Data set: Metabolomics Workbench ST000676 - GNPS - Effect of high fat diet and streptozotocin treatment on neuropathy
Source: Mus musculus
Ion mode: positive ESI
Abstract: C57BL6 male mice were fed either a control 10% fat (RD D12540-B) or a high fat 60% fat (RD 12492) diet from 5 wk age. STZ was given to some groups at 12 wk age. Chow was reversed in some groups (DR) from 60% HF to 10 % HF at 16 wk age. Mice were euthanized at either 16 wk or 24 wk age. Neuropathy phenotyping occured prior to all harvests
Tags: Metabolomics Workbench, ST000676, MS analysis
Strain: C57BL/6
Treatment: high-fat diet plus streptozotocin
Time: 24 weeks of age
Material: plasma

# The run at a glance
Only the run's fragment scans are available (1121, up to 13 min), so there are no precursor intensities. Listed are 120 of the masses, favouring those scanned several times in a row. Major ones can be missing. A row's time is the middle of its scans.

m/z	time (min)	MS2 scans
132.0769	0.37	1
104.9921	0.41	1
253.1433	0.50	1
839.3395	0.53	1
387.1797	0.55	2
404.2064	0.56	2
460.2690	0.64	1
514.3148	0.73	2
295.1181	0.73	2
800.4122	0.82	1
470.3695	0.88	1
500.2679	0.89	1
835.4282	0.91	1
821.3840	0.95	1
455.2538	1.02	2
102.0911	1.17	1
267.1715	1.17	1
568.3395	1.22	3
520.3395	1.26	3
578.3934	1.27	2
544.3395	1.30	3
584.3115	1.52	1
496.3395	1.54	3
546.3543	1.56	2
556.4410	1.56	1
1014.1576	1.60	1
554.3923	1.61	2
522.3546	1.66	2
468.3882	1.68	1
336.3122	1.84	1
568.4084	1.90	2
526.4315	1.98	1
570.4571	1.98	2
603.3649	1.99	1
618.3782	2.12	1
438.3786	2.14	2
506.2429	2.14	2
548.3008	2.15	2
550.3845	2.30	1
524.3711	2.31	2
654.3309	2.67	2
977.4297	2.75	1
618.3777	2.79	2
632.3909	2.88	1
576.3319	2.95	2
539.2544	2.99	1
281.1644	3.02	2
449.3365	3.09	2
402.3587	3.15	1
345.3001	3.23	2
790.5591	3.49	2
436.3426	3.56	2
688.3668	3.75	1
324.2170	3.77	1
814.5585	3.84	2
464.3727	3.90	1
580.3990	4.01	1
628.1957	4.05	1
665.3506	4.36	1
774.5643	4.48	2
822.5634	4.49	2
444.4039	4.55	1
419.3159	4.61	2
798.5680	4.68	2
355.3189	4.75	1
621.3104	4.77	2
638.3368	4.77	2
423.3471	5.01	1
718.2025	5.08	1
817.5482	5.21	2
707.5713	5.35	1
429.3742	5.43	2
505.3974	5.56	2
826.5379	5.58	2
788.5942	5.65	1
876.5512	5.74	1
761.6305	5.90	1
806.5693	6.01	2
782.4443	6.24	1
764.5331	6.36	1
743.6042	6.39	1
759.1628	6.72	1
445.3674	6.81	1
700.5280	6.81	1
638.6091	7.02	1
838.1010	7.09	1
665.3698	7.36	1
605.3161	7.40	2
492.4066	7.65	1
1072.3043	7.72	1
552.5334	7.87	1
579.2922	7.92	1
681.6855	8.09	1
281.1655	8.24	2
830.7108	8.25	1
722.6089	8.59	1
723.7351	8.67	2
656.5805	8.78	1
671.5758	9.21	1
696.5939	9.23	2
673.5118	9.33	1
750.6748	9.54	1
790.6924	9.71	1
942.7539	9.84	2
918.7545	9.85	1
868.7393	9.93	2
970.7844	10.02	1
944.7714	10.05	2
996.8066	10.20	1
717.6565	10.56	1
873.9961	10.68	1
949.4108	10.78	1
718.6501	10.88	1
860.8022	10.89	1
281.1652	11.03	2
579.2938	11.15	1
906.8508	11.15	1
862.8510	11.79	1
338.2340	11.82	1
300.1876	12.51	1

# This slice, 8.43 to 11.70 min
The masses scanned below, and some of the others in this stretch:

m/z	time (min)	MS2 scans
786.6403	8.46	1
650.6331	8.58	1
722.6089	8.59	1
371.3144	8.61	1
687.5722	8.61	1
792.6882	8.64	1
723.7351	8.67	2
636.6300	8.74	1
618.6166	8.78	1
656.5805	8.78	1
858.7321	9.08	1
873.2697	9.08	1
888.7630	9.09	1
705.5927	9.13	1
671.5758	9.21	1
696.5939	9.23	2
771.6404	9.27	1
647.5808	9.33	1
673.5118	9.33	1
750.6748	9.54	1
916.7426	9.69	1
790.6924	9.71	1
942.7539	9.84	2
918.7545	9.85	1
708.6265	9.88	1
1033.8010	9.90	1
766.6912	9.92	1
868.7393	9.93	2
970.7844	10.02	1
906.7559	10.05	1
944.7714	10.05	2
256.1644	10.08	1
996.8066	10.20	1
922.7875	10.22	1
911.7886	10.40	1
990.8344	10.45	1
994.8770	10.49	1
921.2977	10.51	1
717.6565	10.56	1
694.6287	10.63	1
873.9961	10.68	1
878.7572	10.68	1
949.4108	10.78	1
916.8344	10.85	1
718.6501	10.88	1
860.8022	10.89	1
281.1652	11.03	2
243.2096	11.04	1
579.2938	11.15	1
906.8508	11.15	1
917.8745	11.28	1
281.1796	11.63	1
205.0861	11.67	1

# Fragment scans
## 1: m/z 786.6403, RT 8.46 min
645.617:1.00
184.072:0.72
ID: Best ion formula, uncertain: C45H89NO7P+. A better scan would help confirm this. Estimated probability 0.72.
Peak assignments:
m/z 184.072 C5H15NO4P+
m/z 645.617 C43H81O3+

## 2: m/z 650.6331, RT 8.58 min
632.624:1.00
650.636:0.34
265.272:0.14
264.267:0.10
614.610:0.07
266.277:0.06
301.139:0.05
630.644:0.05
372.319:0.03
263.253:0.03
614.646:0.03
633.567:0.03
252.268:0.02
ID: Best ion formula, uncertain: C42H82NO3+. The selected precursor is its M+2 isotope peak.

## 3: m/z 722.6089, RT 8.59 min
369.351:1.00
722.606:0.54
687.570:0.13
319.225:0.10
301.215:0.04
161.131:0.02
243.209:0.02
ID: [M+NH4]+ of CE 20:4;O2, C47H76O4. Estimated probability 0.93.
Peak assignments:
m/z 301.215 C20H29O2+
m/z 319.225 C20H31O3+
m/z 369.351 C27H45+
m/z 687.570 C47H75O3+ (loss of H2O + NH3)
m/z 722.606 precursor

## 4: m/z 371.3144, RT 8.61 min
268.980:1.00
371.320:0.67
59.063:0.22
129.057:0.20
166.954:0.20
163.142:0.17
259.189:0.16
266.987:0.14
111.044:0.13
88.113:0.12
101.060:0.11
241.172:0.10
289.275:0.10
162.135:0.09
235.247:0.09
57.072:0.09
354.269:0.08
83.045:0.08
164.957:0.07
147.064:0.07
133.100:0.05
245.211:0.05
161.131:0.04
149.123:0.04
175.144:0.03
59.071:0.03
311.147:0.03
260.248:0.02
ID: Best ion formula, uncertain: C22H43O4+. A better scan would help confirm this.

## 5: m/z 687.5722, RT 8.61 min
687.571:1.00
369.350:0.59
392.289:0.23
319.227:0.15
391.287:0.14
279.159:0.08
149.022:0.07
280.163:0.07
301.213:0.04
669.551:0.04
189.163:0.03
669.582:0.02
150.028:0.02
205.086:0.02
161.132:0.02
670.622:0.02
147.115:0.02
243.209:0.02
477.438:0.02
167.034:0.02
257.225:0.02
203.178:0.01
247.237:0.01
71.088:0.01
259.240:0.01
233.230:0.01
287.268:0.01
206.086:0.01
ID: Appears at about the same time as scan 3, and together they fit one molecule, C47H76O4, as [M+NH4]+ there and [M+H-H2O]+ here. That would make the ion C47H75O3+.
Peak assignments:
m/z 149.022 C8H5O3+
m/z 189.163 C14H21+
m/z 319.227 C20H31O3+
m/z 369.350 C27H45+
m/z 687.571 precursor

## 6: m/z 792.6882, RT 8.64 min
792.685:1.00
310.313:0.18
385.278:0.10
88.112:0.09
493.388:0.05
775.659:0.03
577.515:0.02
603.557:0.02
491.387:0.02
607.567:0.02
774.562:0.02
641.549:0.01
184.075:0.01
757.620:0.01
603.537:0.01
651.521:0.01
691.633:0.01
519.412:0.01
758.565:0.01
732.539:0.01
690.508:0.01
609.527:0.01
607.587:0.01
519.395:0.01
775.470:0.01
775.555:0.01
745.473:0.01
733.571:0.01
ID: Mass differences fit NH3 to 775.659. Small ions: 88.112 C5H14N+.

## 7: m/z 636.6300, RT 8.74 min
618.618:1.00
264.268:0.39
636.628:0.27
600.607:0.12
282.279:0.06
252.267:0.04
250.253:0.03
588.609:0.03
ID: The fragments point to ceramide: Cer 18:1;O2/23:0, C41H81NO3, [M+H]+. Double-bond positions are not determined.
Peak assignments:
m/z 252.267 C17H34N+
m/z 264.268 C18H34N+
m/z 282.279 C18H36NO+
m/z 600.607 C41H78NO+ (loss of 2 H2O)
m/z 618.618 C41H80NO2+ (loss of H2O)
m/z 636.628 precursor

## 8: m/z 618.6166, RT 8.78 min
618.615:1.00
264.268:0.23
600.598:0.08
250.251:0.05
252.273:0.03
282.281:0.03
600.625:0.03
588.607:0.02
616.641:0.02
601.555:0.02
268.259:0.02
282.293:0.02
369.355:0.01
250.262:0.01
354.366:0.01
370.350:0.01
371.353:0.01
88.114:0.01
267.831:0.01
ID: Comes out with scan 7, and together they fit one molecule, C41H81NO3, as [M+H]+ there and [M+H-H2O]+ here. So this ion is probably C41H80NO2+.
Peak assignments:
m/z 250.251 C17H32N+
m/z 264.268 C18H34N+
m/z 588.607 C40H78NO+ (loss of CH2O)
m/z 618.615 precursor

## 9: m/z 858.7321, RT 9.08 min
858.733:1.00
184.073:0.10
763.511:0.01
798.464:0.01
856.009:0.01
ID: Likely formula C50H100NO7P ([M+H]+, ion C50H101NO7P+). Estimated probability 0.89. Likely class: Glycerophospholipids.
Peak assignments:
m/z 184.073 C5H15NO4P+
m/z 858.733 precursor

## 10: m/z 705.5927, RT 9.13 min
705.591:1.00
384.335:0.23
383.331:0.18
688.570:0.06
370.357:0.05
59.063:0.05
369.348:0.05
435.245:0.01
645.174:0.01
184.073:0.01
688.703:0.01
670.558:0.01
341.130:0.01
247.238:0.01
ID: Candidate ion formulas, none certain: C46H77N2O3+, score 0.46.

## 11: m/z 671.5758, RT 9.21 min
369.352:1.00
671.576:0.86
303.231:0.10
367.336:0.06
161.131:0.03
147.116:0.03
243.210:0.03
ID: A weak lead: CE 20:5, C47H74O2, [M+H]+. Estimated probability 0.54.
Peak assignments:
m/z 303.231 C20H31O2+
m/z 367.336 C27H43+
m/z 369.352 C27H45+
m/z 671.576 precursor

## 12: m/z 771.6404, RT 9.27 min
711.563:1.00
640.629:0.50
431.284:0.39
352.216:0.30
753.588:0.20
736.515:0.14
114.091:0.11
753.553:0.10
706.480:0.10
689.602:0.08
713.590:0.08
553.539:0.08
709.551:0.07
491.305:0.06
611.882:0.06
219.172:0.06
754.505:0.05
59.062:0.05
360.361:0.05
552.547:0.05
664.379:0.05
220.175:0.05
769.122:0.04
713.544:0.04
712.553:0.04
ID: Ion formula C51H83N2O3+; adduct and structure open. Another ion of the same compound would help confirm this.

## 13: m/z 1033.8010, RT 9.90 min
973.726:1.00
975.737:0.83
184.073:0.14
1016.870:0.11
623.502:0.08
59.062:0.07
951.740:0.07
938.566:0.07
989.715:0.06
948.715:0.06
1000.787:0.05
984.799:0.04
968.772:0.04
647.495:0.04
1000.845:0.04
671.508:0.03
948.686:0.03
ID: Best ion formula, uncertain: C67H105N2O6+. Another ion of the same compound would help confirm this. Estimated probability 0.89.
Peak assignments:
m/z 951.740 C63H99O6+ (loss of C4H6N2)
m/z 973.726 C65H97O6+ (loss of C2H8N2)

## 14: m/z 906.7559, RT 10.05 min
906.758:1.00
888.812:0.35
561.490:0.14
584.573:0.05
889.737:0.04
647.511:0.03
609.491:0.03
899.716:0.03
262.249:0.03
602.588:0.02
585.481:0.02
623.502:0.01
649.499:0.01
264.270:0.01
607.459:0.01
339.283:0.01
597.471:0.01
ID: Ion formula C58H100NO6+; adduct and structure open. A better scan would help confirm this.

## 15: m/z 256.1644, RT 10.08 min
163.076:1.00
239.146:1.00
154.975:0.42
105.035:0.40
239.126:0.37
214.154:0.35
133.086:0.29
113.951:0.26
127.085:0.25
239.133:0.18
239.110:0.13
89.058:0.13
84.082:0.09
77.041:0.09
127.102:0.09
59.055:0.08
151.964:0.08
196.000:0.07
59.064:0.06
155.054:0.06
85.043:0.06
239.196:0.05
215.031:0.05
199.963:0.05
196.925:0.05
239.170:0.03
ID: Mass differences fit C2H2O to 214.154. Small ions: 133.086 C6H13O3+, 84.082 C5H10N+.

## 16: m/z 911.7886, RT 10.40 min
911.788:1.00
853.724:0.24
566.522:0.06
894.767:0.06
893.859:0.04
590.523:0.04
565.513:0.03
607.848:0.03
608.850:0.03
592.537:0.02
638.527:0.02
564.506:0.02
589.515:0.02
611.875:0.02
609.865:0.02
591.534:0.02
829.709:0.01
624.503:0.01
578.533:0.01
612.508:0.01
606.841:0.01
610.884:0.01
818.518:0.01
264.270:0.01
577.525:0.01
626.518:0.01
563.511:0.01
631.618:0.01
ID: Best ion formula, uncertain: C58H104NO6+.

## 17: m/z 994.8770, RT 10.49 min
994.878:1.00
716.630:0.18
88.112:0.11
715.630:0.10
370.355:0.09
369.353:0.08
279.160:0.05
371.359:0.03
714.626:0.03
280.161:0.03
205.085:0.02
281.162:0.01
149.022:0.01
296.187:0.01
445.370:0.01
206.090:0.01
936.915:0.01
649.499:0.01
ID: Best ion formula, uncertain: C64H116NO6+. A better scan would help confirm this. Estimated probability 0.70.
Peak assignments:
m/z 205.085 C12H13O3+
m/z 279.160 C16H23O4+
m/z 296.187 C16H26NO4+
m/z 369.353 C27H45+
m/z 716.630 C46H84O5+•
m/z 994.878 precursor

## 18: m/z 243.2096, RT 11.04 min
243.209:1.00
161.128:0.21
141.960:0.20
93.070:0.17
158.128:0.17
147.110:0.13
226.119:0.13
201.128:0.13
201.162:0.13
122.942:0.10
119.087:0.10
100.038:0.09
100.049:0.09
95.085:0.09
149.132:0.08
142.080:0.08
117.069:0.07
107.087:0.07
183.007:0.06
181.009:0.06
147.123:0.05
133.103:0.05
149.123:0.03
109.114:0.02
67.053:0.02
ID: Best ion formula, uncertain: C18H27+. A better scan would help confirm this.

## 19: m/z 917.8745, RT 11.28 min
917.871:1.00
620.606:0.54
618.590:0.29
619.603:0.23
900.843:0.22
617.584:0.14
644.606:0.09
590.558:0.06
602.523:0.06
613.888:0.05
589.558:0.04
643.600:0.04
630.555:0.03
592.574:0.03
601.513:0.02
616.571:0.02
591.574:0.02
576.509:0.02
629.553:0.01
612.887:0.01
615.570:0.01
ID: Best ion formula, uncertain: C59H114NO5+. The selected precursor is its M+1 isotope peak.

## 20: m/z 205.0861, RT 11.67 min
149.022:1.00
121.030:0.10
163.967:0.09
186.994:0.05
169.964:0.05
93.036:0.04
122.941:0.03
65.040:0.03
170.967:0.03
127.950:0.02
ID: Likely Monobutyl phthalate, CCCCOC(=O)c1ccccc1C(=O)O or a close isomer (C12H14O4, [M+H-H2O]+). Estimated probability 0.83. Likely class: Benzene and substituted derivatives.
Structure candidates for C12H14O4 [M+H-H2O]+, most likely first:
Monobutyl phthalate, CCCCOC(=O)c1ccccc1C(=O)O: 0.40
not listed: 0.60
Peak assignments:
m/z 149.022 C8H5O3+ (loss of C4H8)

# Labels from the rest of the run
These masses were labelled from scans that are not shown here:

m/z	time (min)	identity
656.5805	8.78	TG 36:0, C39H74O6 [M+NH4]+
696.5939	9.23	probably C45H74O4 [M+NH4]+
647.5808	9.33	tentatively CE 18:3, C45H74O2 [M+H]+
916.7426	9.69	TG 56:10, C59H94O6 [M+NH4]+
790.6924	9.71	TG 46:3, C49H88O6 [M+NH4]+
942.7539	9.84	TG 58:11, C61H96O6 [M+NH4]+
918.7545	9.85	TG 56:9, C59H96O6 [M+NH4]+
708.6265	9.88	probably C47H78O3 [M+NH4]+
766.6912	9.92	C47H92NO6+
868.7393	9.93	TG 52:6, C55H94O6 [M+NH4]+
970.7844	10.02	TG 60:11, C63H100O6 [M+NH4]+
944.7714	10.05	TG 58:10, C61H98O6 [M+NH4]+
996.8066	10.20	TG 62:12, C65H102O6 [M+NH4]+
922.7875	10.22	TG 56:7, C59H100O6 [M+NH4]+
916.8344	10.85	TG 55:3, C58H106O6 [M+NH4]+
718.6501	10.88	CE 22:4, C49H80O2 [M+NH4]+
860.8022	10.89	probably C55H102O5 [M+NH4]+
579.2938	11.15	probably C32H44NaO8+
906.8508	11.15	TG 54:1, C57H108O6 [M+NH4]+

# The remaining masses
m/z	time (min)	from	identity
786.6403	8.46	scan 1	tentatively C45H89NO7P+
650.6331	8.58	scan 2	perhaps an isotope peak of C42H82NO3+
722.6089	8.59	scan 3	CE 20:4;O2, C47H76O4 [M+NH4]+
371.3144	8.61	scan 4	tentatively C22H43O4+
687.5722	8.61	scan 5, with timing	probably [M+H-H2O]+ of the molecule that gives 722.6089 (CE 20:4;O2)
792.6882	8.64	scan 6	unlabelled
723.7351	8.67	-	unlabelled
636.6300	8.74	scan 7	Cer 18:1;O2/23:0, C41H81NO3 [M+H]+
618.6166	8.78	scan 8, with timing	probably [M+H-H2O]+ of the molecule that gives 636.6300 (Cer 18:1;O2/23:0)
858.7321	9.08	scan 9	probably C50H100NO7P [M+H]+
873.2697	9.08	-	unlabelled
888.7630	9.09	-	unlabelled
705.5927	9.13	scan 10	unlabelled
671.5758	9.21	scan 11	tentatively CE 20:5, C47H74O2 [M+H]+
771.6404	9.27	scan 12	probably C51H83N2O3+
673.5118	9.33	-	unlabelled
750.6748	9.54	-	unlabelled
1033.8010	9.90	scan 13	tentatively C67H105N2O6+
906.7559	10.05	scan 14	probably C58H100NO6+
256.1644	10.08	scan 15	unlabelled
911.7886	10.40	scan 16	perhaps an isotope peak of C58H104NO6+
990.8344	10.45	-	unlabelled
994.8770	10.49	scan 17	tentatively C64H116NO6+
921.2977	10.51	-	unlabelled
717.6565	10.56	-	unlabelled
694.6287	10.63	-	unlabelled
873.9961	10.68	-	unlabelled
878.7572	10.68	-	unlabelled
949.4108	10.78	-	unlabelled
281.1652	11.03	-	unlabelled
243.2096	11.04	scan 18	tentatively C18H27+
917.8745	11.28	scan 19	perhaps an isotope peak of C59H114NO5+
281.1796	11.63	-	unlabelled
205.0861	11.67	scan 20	likely Monobutyl phthalate or an isomer, C12H14O4 [M+H-H2O]+, usually a lab contaminant

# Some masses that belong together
- At 8.59 min, 2 masses probably come from one molecule, CE 20:4;O2 (C47H76O4): 722.6089 [M+NH4]+ and 687.5722 [M+H-H2O]+.
- At 8.74 min, 2 masses probably come from one molecule, Cer 18:1;O2/23:0 (C41H81NO3): 636.6300 [M+H]+ and 618.6166 [M+H-H2O]+.